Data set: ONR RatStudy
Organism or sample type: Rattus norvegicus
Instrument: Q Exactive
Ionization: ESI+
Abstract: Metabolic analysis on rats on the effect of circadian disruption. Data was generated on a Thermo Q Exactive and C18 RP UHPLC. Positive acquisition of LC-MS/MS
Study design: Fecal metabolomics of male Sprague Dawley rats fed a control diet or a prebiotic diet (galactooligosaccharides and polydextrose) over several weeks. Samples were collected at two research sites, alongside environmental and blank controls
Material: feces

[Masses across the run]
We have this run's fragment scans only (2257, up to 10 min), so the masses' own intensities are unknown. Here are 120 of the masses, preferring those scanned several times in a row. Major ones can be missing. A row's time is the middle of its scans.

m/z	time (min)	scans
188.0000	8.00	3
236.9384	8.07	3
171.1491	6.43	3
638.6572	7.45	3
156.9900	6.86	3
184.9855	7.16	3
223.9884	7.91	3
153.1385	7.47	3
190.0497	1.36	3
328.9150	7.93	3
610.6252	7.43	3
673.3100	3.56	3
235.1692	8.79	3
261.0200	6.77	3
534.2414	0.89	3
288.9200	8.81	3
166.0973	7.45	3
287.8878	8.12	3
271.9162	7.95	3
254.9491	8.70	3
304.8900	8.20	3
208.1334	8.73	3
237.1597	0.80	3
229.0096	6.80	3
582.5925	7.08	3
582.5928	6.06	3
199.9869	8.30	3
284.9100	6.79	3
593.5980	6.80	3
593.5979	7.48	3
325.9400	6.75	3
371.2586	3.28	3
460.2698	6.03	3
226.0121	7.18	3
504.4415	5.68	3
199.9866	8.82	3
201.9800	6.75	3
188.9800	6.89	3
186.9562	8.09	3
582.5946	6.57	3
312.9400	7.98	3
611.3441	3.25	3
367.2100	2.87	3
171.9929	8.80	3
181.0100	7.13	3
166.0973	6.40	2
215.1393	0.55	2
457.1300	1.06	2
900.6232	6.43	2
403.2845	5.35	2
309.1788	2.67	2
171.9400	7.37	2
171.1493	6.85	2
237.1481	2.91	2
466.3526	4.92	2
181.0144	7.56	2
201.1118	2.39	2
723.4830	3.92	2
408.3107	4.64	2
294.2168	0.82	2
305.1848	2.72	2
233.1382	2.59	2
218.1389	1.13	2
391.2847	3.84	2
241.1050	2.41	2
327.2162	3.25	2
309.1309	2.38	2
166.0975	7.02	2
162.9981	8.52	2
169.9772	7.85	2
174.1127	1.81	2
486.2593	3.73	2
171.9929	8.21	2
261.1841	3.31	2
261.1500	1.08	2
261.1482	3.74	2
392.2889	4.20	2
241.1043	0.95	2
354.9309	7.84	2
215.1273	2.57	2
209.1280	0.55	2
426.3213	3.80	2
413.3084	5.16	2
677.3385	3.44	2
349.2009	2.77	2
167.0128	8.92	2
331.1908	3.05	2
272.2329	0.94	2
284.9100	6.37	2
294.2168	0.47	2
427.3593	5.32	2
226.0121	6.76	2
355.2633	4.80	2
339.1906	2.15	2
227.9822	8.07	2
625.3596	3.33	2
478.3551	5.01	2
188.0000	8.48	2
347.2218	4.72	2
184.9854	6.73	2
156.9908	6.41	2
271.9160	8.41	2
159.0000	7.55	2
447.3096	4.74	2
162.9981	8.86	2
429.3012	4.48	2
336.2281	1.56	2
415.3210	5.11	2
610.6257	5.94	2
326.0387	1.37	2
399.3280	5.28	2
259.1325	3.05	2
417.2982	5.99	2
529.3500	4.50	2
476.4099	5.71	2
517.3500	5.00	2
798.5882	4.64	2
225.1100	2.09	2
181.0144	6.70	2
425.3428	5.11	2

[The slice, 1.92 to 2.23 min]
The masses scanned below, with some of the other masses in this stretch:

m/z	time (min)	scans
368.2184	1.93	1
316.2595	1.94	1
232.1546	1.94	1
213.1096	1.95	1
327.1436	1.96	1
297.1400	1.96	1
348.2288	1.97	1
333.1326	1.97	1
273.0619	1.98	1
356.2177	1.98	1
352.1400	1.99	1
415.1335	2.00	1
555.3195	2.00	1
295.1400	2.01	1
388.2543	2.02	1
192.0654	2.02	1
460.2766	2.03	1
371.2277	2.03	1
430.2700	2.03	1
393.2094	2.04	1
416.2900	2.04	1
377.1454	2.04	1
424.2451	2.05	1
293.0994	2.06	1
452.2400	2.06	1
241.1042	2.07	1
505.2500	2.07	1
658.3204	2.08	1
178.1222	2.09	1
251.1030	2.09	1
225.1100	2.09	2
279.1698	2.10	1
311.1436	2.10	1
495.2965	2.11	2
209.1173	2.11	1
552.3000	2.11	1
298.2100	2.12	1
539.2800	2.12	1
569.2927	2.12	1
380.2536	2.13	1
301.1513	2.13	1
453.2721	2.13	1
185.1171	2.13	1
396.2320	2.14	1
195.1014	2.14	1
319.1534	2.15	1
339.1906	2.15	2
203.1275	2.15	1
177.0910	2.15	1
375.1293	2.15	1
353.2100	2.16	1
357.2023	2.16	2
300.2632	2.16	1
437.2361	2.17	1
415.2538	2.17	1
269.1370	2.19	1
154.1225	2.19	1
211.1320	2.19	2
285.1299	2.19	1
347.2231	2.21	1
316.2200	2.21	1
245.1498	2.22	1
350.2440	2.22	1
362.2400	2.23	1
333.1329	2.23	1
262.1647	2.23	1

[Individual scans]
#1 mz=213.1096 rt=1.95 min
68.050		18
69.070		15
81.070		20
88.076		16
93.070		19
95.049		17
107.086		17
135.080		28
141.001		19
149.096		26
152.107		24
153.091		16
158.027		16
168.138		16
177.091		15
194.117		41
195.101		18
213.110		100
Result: Fragments with one fitting formula: 88.076 C4H10NO+, 69.070 C5H9+, 68.050 C4H6N+. No confident formula. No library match.

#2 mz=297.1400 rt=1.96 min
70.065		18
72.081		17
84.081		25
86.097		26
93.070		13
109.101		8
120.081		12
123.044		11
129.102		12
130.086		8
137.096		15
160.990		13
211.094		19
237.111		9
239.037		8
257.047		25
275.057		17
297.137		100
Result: Fragments with one fitting formula: 120.081 C8H10N+, 93.070 C7H9+, 86.097 C5H12N+, 84.081 C5H10N+, 72.081 C4H10N+, 70.065 C4H8N+. Possible markers: 120.081 (phenylalanine immonium), 86.097 (leucine or isoleucine immonium), 84.081 (lysine or pipecolate immonium). No confident formula. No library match.

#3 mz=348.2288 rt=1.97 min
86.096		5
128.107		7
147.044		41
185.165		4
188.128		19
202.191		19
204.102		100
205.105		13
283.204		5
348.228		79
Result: Candidate ion formulas, none certain: C19H30N3O3+ 0.71. Top candidate: [M+H]+ of C19H29N3O3. If C19H30N3O3+: assigned ions: 204.102 C12H14NO2+, 202.191 C10H24N3O+, 188.128 C9H18NO3+, 185.165 C10H21N2O+, 147.044 C9H7O2+, 128.107 C7H14NO+, 86.096 C5H12N+. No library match.

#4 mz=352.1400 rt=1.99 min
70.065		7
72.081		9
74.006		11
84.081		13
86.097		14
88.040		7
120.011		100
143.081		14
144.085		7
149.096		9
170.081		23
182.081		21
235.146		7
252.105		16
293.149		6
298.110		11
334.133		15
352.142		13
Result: Ion C14H26NO7S+, likely [M+H]+ of C14H25NO7S; structure open.
Peak formulas, by exact mass: 352.142 = C14H26NO7S+ (precursor); 334.133 = C14H24NO6S+ (loss of H2O); 298.110 = C14H20NO4S+ (loss of 3 H2O); 252.105 = C13H18NO2S+; 182.081 = C9H12NO3+; 170.081 = C8H12NO3+ (loss of C6H14O4S); 149.096 = C10H13O+; 120.011 = C3H6NO2S+; 88.040 = C3H6NO2+; 86.097 = C5H12N+; 84.081 = C5H10N+; 74.006 = C2H4NS+; 72.081 = C4H10N+; 70.065 = C4H8N+

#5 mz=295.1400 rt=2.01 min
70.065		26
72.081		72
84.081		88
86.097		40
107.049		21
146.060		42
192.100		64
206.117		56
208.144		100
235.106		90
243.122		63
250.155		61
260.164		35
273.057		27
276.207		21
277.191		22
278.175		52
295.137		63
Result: Fragments with one fitting formula: 86.097 C5H12N+, 84.081 C5H10N+, 72.081 C4H10N+, 70.065 C4H8N+. Possible markers: 86.097 (leucine or isoleucine immonium), 84.081 (lysine or pipecolate immonium), 70.065 (proline immonium). No confident formula. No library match.

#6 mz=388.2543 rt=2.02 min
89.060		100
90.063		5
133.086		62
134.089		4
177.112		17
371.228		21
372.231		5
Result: Likely Octaethylene glycol, OCCOCCOCCOCCOCCOCCOCCOCCO (C16H34O9, [M+NH4]+).
Peak formulas, by exact mass: 371.228 = C16H35O9+ (loss of NH3); 177.112 = C8H17O4+; 133.086 = C6H13O3+; 89.060 = C4H9O2+
Structure candidates for C16H34O9 [M+NH4]+, most likely first: 90% Octaethylene glycol, OCCOCCOCCOCCOCCOCCOCCOCCO; 10% other

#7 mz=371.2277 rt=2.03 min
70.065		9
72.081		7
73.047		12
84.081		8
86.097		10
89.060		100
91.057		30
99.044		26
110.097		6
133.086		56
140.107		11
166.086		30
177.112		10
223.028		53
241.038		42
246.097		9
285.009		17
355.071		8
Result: Comes out with scan 6, and together they fit one molecule, C16H34O9, as [M+NH4]+ there and [M+H]+ here. That would make the ion C16H35O9+.

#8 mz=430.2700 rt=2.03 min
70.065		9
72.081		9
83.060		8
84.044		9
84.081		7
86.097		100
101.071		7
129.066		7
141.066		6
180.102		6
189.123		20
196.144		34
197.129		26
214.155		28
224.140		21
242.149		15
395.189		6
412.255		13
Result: Fragments with one fitting formula: 129.066 C5H9N2O2+, 101.071 C4H9N2O+, 86.097 C5H12N+, 84.081 C5H10N+, 84.044 C4H6NO+, 83.060 C4H7N2+, 72.081 C4H10N+, 70.065 C4H8N+. Possible markers: 86.097 (leucine or isoleucine immonium). Candidate ion formulas, none certain: C24H36N3O4+ 0.21. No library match.

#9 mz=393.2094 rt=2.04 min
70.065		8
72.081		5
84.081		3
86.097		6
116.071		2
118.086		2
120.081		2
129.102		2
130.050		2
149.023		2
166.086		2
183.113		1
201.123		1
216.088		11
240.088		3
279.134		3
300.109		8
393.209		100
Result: Comes out with scan 6, and the two masses fit one molecule, C16H34O9, as [M+NH4]+ there and [M+Na]+ here. Going by this scan only: Fragments with one fitting formula: 130.050 C5H8NO3+, 120.081 C8H10N+, 118.086 C5H12NO2+, 116.071 C5H10NO2+, 86.097 C5H12N+, 84.081 C5H10N+, 72.081 C4H10N+, 70.065 C4H8N+. Possible markers: 120.081 (phenylalanine immonium), 86.097 (leucine or isoleucine immonium), 84.081 (lysine or pipecolate immonium). No confident formula. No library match.

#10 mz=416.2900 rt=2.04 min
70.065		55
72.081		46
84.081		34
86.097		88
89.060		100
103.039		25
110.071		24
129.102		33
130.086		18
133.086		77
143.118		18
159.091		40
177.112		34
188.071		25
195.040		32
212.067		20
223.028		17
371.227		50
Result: Fragments with one fitting formula: 159.091 C10H11N2+, 103.039 C4H7O3+, 89.060 C4H9O2+, 86.097 C5H12N+, 84.081 C5H10N+, 72.081 C4H10N+, 70.065 C4H8N+. Possible markers: 159.091 (tryptophan immonium), 89.060 (polyethylene glycol unit), 86.097 (leucine or isoleucine immonium). No confident formula. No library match.

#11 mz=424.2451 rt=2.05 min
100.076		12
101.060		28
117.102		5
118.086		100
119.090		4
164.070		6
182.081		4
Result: Ion formula probably C19H39NO7P+. The call may need more than this one scan.
Peak formulas, by exact mass: 182.081 = C9H12NO3+; 164.070 = C9H10NO2+; 118.086 = C5H12NO2+; 101.060 = C5H9O2+; 100.076 = C5H10NO+

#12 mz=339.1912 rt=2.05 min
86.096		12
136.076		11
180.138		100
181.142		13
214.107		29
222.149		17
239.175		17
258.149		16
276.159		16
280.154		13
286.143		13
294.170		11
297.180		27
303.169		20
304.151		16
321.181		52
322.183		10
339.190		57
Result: Ion formula probably C17H27N2O5+.
Peak formulas, by exact mass: 339.190 = C17H27N2O5+ (precursor); 321.181 = C17H25N2O4+ (loss of H2O); 303.169 = C17H23N2O3+ (loss of 2 H2O); 297.180 = C15H25N2O4+ (loss of C2H2O); 294.170 = C16H24NO4+ (loss of CH3NO); 286.143 = C17H20NO3+ (loss of 2 H2O + NH3); 280.154 = C15H22NO4+ (loss of C2H5NO); 276.159 = C16H22NO3+ (loss of CH5NO2); 258.149 = C16H20NO2+; 239.175 = C13H23N2O2+ (loss of C4H4O3); 222.149 = C13H20NO2+ (loss of C4H7NO3); 214.107 = C10H16NO4+ (loss of C7H11NO); 180.138 = C11H18NO+ (loss of C6H9NO4); 136.076 = C8H10NO+; 86.096 = C5H12N+

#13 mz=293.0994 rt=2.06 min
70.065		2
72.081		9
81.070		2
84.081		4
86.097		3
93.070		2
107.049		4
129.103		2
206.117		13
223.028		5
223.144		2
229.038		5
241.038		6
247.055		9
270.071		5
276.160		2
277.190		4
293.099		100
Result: Fragments with one fitting formula: 93.070 C7H9+, 86.097 C5H12N+, 84.081 C5H10N+, 81.070 C6H9+, 72.081 C4H10N+, 70.065 C4H8N+. Possible markers: 86.097 (leucine or isoleucine immonium), 84.081 (lysine or pipecolate immonium), 70.065 (proline immonium). No confident formula. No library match.

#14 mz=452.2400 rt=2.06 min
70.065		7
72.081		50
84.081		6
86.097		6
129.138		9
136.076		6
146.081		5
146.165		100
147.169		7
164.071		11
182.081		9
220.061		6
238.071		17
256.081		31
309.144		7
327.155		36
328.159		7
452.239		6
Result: Fragments with one fitting formula: 146.165 C7H20N3+, 146.081 C6H12NO3+, 129.138 C7H17N2+, 86.097 C5H12N+, 84.081 C5H10N+, 72.081 C4H10N+, 70.065 C4H8N+. Candidate ion formulas, none certain: C22H34N3O7+ 0.32. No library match.

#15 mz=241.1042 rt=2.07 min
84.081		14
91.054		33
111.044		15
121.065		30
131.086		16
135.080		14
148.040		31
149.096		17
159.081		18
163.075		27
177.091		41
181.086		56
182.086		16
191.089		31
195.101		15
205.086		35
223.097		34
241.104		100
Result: Fragments with one fitting formula: 131.086 C10H11+, 91.054 C7H7+, 84.081 C5H10N+. Possible markers: 91.054 (benzyl or tropylium), 84.081 (lysine or pipecolate immonium). No confident formula. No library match.

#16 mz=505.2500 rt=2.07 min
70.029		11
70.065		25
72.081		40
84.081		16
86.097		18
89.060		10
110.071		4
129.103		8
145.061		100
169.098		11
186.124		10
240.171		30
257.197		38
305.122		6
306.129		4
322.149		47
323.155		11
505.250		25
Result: Fragments with one fitting formula: 129.103 C6H13N2O+, 89.060 C4H9O2+, 86.097 C5H12N+, 84.081 C5H10N+, 72.081 C4H10N+, 70.065 C4H8N+, 70.029 C3H4NO+. Possible markers: 86.097 (leucine or isoleucine immonium), 84.081 (lysine or pipecolate immonium), 70.065 (proline immonium). No confident formula. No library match.

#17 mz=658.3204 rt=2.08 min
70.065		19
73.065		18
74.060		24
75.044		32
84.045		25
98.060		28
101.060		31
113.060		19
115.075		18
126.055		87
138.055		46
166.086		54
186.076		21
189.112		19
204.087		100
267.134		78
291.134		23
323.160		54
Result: Fragments with one fitting formula: 84.045 C4H6NO+, 75.044 C3H7O2+, 74.060 C3H8NO+, 70.065 C4H8N+. Possible markers: 84.045 (glutamate or glutamine fragment), 70.065 (proline immonium). Candidate ion formulas, none certain: C33H49NNaO11+ 0.10. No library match.

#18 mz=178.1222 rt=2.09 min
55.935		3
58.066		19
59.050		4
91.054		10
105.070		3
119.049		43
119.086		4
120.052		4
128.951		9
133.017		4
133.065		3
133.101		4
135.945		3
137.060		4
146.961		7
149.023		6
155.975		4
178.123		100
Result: Tentatively trimethyl(phenacyl)azanium, C[N+](C)(C)CC(=O)c1ccccc1 (C11H16NO, [M]+).
Peak formulas, by exact mass: 178.123 = C11H16NO+ (precursor); 133.101 = C10H13+ (loss of CH3NO); 133.065 = C9H9O+ (loss of C2H7N); 119.086 = C9H11+ (loss of C2H5NO); 119.049 = C8H7O+ (loss of C3H9N); 105.070 = C8H9+ (loss of C3H7NO); 91.054 = C7H7+ (loss of C4H9NO); 59.050 = C3H7O+ (loss of C8H9N); 58.066 = C3H8N+ (loss of C8H8O)
Structure candidates for C11H16NO [M]+, most likely first: 59% trimethyl(phenacyl)azanium, C[N+](C)(C)CC(=O)c1ccccc1; 41% other

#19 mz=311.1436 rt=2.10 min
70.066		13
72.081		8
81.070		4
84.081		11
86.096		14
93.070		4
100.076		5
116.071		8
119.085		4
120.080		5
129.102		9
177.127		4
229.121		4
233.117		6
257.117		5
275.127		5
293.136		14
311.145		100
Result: Candidate ion formulas, none certain: C11H23N2O8+ 0.58. Top candidate: [M+H]+ of C11H22N2O8. If C11H23N2O8+: assigned ions: 293.136 C11H21N2O7+, 129.102 C6H13N2O+, 120.080 C8H10N+, 119.085 C9H11+, 116.071 C5H10NO2+, 100.076 C5H10NO+, 93.070 C7H9+, 86.096 C5H12N+, 84.081 C5H10N+, 81.070 C6H9+, 72.081 C4H10N+, 70.066 C4H8N+. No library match.

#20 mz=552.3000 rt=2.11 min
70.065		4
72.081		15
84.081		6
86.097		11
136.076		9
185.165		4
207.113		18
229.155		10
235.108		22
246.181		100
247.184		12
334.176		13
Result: Fragments with one fitting formula: 86.097 C5H12N+, 84.081 C5H10N+, 72.081 C4H10N+. No confident formula. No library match.

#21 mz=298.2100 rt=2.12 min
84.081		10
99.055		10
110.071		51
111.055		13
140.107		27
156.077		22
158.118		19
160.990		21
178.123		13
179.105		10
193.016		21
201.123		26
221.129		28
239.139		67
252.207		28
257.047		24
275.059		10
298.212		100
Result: Fragments with one fitting formula: 84.081 C5H10N+. Possible markers: 84.081 (lysine or pipecolate immonium). No confident formula. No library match.

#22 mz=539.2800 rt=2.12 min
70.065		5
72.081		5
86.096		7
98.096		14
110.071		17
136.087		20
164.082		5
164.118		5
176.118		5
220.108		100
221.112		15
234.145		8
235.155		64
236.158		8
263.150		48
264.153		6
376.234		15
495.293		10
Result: Fragments with one fitting formula: 98.096 C6H12N+, 86.096 C5H12N+, 72.081 C4H10N+, 70.065 C4H8N+. No confident formula. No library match.

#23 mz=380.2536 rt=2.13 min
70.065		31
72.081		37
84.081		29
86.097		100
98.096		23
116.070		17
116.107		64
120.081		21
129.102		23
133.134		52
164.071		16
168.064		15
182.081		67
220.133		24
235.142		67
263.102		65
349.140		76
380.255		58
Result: Fragments with one fitting formula: 133.134 C6H17N2O+, 120.081 C8H10N+, 116.070 C5H10NO2+, 98.096 C6H12N+, 86.097 C5H12N+, 84.081 C5H10N+, 72.081 C4H10N+, 70.065 C4H8N+. Possible markers: 120.081 (phenylalanine immonium), 86.097 (leucine or isoleucine immonium), 84.081 (lysine or pipecolate immonium). No confident formula. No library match.

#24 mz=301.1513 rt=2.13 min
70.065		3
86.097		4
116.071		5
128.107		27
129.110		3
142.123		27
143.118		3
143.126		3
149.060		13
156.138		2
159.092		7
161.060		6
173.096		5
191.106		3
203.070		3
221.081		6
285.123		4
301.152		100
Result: Ion formula probably C15H22N2NaO3+.
Peak formulas, by exact mass: 301.152 = C15H22N2NaO3+ (precursor); 285.123 = C14H18N2NaO3+ (loss of CH4); 203.070 = C12H11O3+; 191.106 = C12H15O2+ (loss of C3H7N2NaO); 173.096 = C12H13O+ (loss of C3H9N2NaO2); 161.060 = C10H9O2+ (loss of C5H13N2NaO); 159.092 = C10H11N2+ (loss of C5H11NaO3); 156.138 = C9H18NO+ (loss of C6H4NNaO2); 149.060 = C9H9O2+ (loss of C6H13N2NaO); 143.118 = C7H15N2O+ (loss of C8H7NaO2); 142.123 = C8H16NO+ (loss of C7H6NNaO2); 128.107 = C7H14NO+ (loss of C8H8NNaO2); 116.071 = C5H10NO2+ (loss of C10H12NNaO); 86.097 = C5H12N+; 70.065 = C4H8N+

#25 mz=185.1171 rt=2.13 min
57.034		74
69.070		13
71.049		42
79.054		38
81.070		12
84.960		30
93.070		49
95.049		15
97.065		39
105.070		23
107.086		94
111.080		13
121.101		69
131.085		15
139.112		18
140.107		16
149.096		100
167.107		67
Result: Ion C10H17O3+, likely [M+H]+ of C10H16O3; structure open.
Peak formulas, by exact mass: 167.107 = C10H15O2+ (loss of H2O); 149.096 = C10H13O+ (loss of 2 H2O); 139.112 = C9H15O+ (loss of CH2O2); 131.085 = C10H11+ (loss of 3 H2O); 111.080 = C7H11O+ (loss of C3H6O2); 107.086 = C8H11+ (loss of C2H6O3); 105.070 = C8H9+; 97.065 = C6H9O+ (loss of C4H8O2); 95.049 = C6H7O+ (loss of C4H10O2); 93.070 = C7H9+ (loss of C3H8O3); 81.070 = C6H9+ (loss of C4H8O3); 79.054 = C6H7+ (loss of C4H10O3); 71.049 = C4H7O+ (loss of C6H10O2); 69.070 = C5H9+ (loss of C5H8O3); 57.034 = C3H5O+ (loss of C7H12O2)

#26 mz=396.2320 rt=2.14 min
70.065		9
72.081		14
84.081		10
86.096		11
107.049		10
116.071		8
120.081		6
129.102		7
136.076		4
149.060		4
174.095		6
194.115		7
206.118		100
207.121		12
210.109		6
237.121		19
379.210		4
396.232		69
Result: Fragments with one fitting formula: 120.081 C8H10N+, 116.071 C5H10NO2+, 86.096 C5H12N+, 84.081 C5H10N+, 72.081 C4H10N+, 70.065 C4H8N+. No confident formula. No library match.

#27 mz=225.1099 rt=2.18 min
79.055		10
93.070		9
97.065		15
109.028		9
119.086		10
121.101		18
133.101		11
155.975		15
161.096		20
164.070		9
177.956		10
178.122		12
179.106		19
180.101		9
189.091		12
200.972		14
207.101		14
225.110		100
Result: No confident formula. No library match.

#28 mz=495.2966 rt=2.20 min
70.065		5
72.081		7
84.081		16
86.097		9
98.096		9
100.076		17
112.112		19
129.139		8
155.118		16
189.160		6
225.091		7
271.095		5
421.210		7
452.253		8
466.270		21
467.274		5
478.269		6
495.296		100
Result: Ion C28H39N4O4+, likely [M+H]+ of C28H38N4O4; structure open.
Peak formulas, by exact mass: 495.296 = C28H39N4O4+ (precursor); 478.269 = C28H36N3O4+ (loss of NH3); 466.270 = C27H36N3O4+ (loss of CH3N); 452.253 = C26H34N3O4+ (loss of C2H5N); 421.210 = C25H29N2O4+ (loss of C3H10N2); 225.091 = C15H13O2+; 189.160 = C9H21N2O2+; 155.118 = C8H15N2O+; 129.139 = C7H17N2+; 112.112 = C7H14N+; 100.076 = C5H10NO+; 98.096 = C6H12N+; 86.097 = C5H12N+; 84.081 = C5H10N+; 72.081 = C4H10N+; 70.065 = C4H8N+
Structure candidates for C28H38N4O4 [M+H]+, most likely first: 17% O=C1CC2NCCCNCCCCN(CCCN1)C(=O)CCc1ccc(O)c(c1)Oc1ccc2cc1 (in silico); 3% O=C1CC2NCCCNCCCCN(CCCN1)C(=O)C(Cc1ccc(O)cc1)c1cc2ccc1O (in silico); 80% other

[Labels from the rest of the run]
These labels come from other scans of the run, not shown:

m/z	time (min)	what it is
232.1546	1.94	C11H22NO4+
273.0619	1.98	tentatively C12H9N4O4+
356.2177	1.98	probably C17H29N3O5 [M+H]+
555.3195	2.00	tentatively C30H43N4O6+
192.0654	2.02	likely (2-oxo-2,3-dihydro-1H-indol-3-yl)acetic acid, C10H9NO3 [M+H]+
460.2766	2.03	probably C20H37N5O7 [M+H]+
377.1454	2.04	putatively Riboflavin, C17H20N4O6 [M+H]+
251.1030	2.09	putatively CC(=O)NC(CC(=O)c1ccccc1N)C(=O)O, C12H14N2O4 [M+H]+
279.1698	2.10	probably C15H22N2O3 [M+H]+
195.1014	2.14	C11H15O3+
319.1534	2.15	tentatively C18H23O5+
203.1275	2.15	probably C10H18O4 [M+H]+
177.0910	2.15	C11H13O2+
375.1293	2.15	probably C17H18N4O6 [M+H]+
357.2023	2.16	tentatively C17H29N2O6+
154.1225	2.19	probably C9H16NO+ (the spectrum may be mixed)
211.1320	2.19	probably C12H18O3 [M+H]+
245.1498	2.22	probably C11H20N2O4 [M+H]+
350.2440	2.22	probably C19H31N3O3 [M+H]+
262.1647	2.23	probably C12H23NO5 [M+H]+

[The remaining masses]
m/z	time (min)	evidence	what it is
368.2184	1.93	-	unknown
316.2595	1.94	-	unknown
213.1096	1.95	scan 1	unknown
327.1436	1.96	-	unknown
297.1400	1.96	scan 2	unknown
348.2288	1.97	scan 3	unknown
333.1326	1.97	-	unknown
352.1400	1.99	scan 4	probably C14H25NO7S [M+H]+
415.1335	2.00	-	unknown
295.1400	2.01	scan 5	unknown
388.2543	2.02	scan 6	likely Octaethylene glycol, C16H34O9 [M+NH4]+, usually a lab contaminant
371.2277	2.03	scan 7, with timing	probably [M+H]+ of the molecule that gives 388.2543 (likely Octaethylene glycol), usually a lab contaminant
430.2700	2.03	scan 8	unknown
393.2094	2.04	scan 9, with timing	probably [M+Na]+ of the molecule that gives 388.2543 (likely Octaethylene glycol), usually a lab contaminant
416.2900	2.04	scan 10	unknown
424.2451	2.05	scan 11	tentatively C19H39NO7P+
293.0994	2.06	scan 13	unknown
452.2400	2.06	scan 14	unknown
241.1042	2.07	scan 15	unknown
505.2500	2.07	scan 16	unknown
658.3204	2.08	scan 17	unknown
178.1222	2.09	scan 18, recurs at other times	tentatively trimethyl(phenacyl)azanium, C11H16NO [M]+ (perhaps background, or a peak's tail)
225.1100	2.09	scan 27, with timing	probably [M+Na]+ of the molecule that gives 203.1275 (C10H18O4)
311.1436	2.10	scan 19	unknown
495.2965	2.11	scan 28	probably C28H38N4O4 [M+H]+
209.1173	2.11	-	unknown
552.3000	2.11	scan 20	unknown
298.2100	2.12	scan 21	unknown
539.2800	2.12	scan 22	unknown
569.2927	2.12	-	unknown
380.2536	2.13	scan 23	unknown
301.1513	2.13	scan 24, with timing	probably [M+Na]+ of the molecule that gives 279.1698 (C15H22N2O3)
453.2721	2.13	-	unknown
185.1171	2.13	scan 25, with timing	probably [M+H-H2O]+ of the molecule that gives 203.1275 (C10H18O4)
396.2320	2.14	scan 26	unknown
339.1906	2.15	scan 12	tentatively C17H27N2O5+
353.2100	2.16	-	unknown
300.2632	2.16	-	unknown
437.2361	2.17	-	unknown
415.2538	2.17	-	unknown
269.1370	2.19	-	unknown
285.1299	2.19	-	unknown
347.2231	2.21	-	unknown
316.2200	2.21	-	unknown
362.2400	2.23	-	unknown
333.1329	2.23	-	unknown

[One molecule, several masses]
- At 2.02 min, 3 masses probably come from one molecule, likely Octaethylene glycol (C16H34O9), usually a lab contaminant: 388.2543 [M+NH4]+, 371.2277 [M+H]+ and 393.2094 [M+Na]+.
- At 2.10 min, 2 masses probably come from one molecule, C15H22N2O3: 279.1698 [M+H]+ and 301.1513 [M+Na]+.
- At 2.15 min, 3 masses probably come from one molecule, C10H18O4: 203.1275 [M+H]+, 225.1100 [M+Na]+ and 185.1171 [M+H-H2O]+.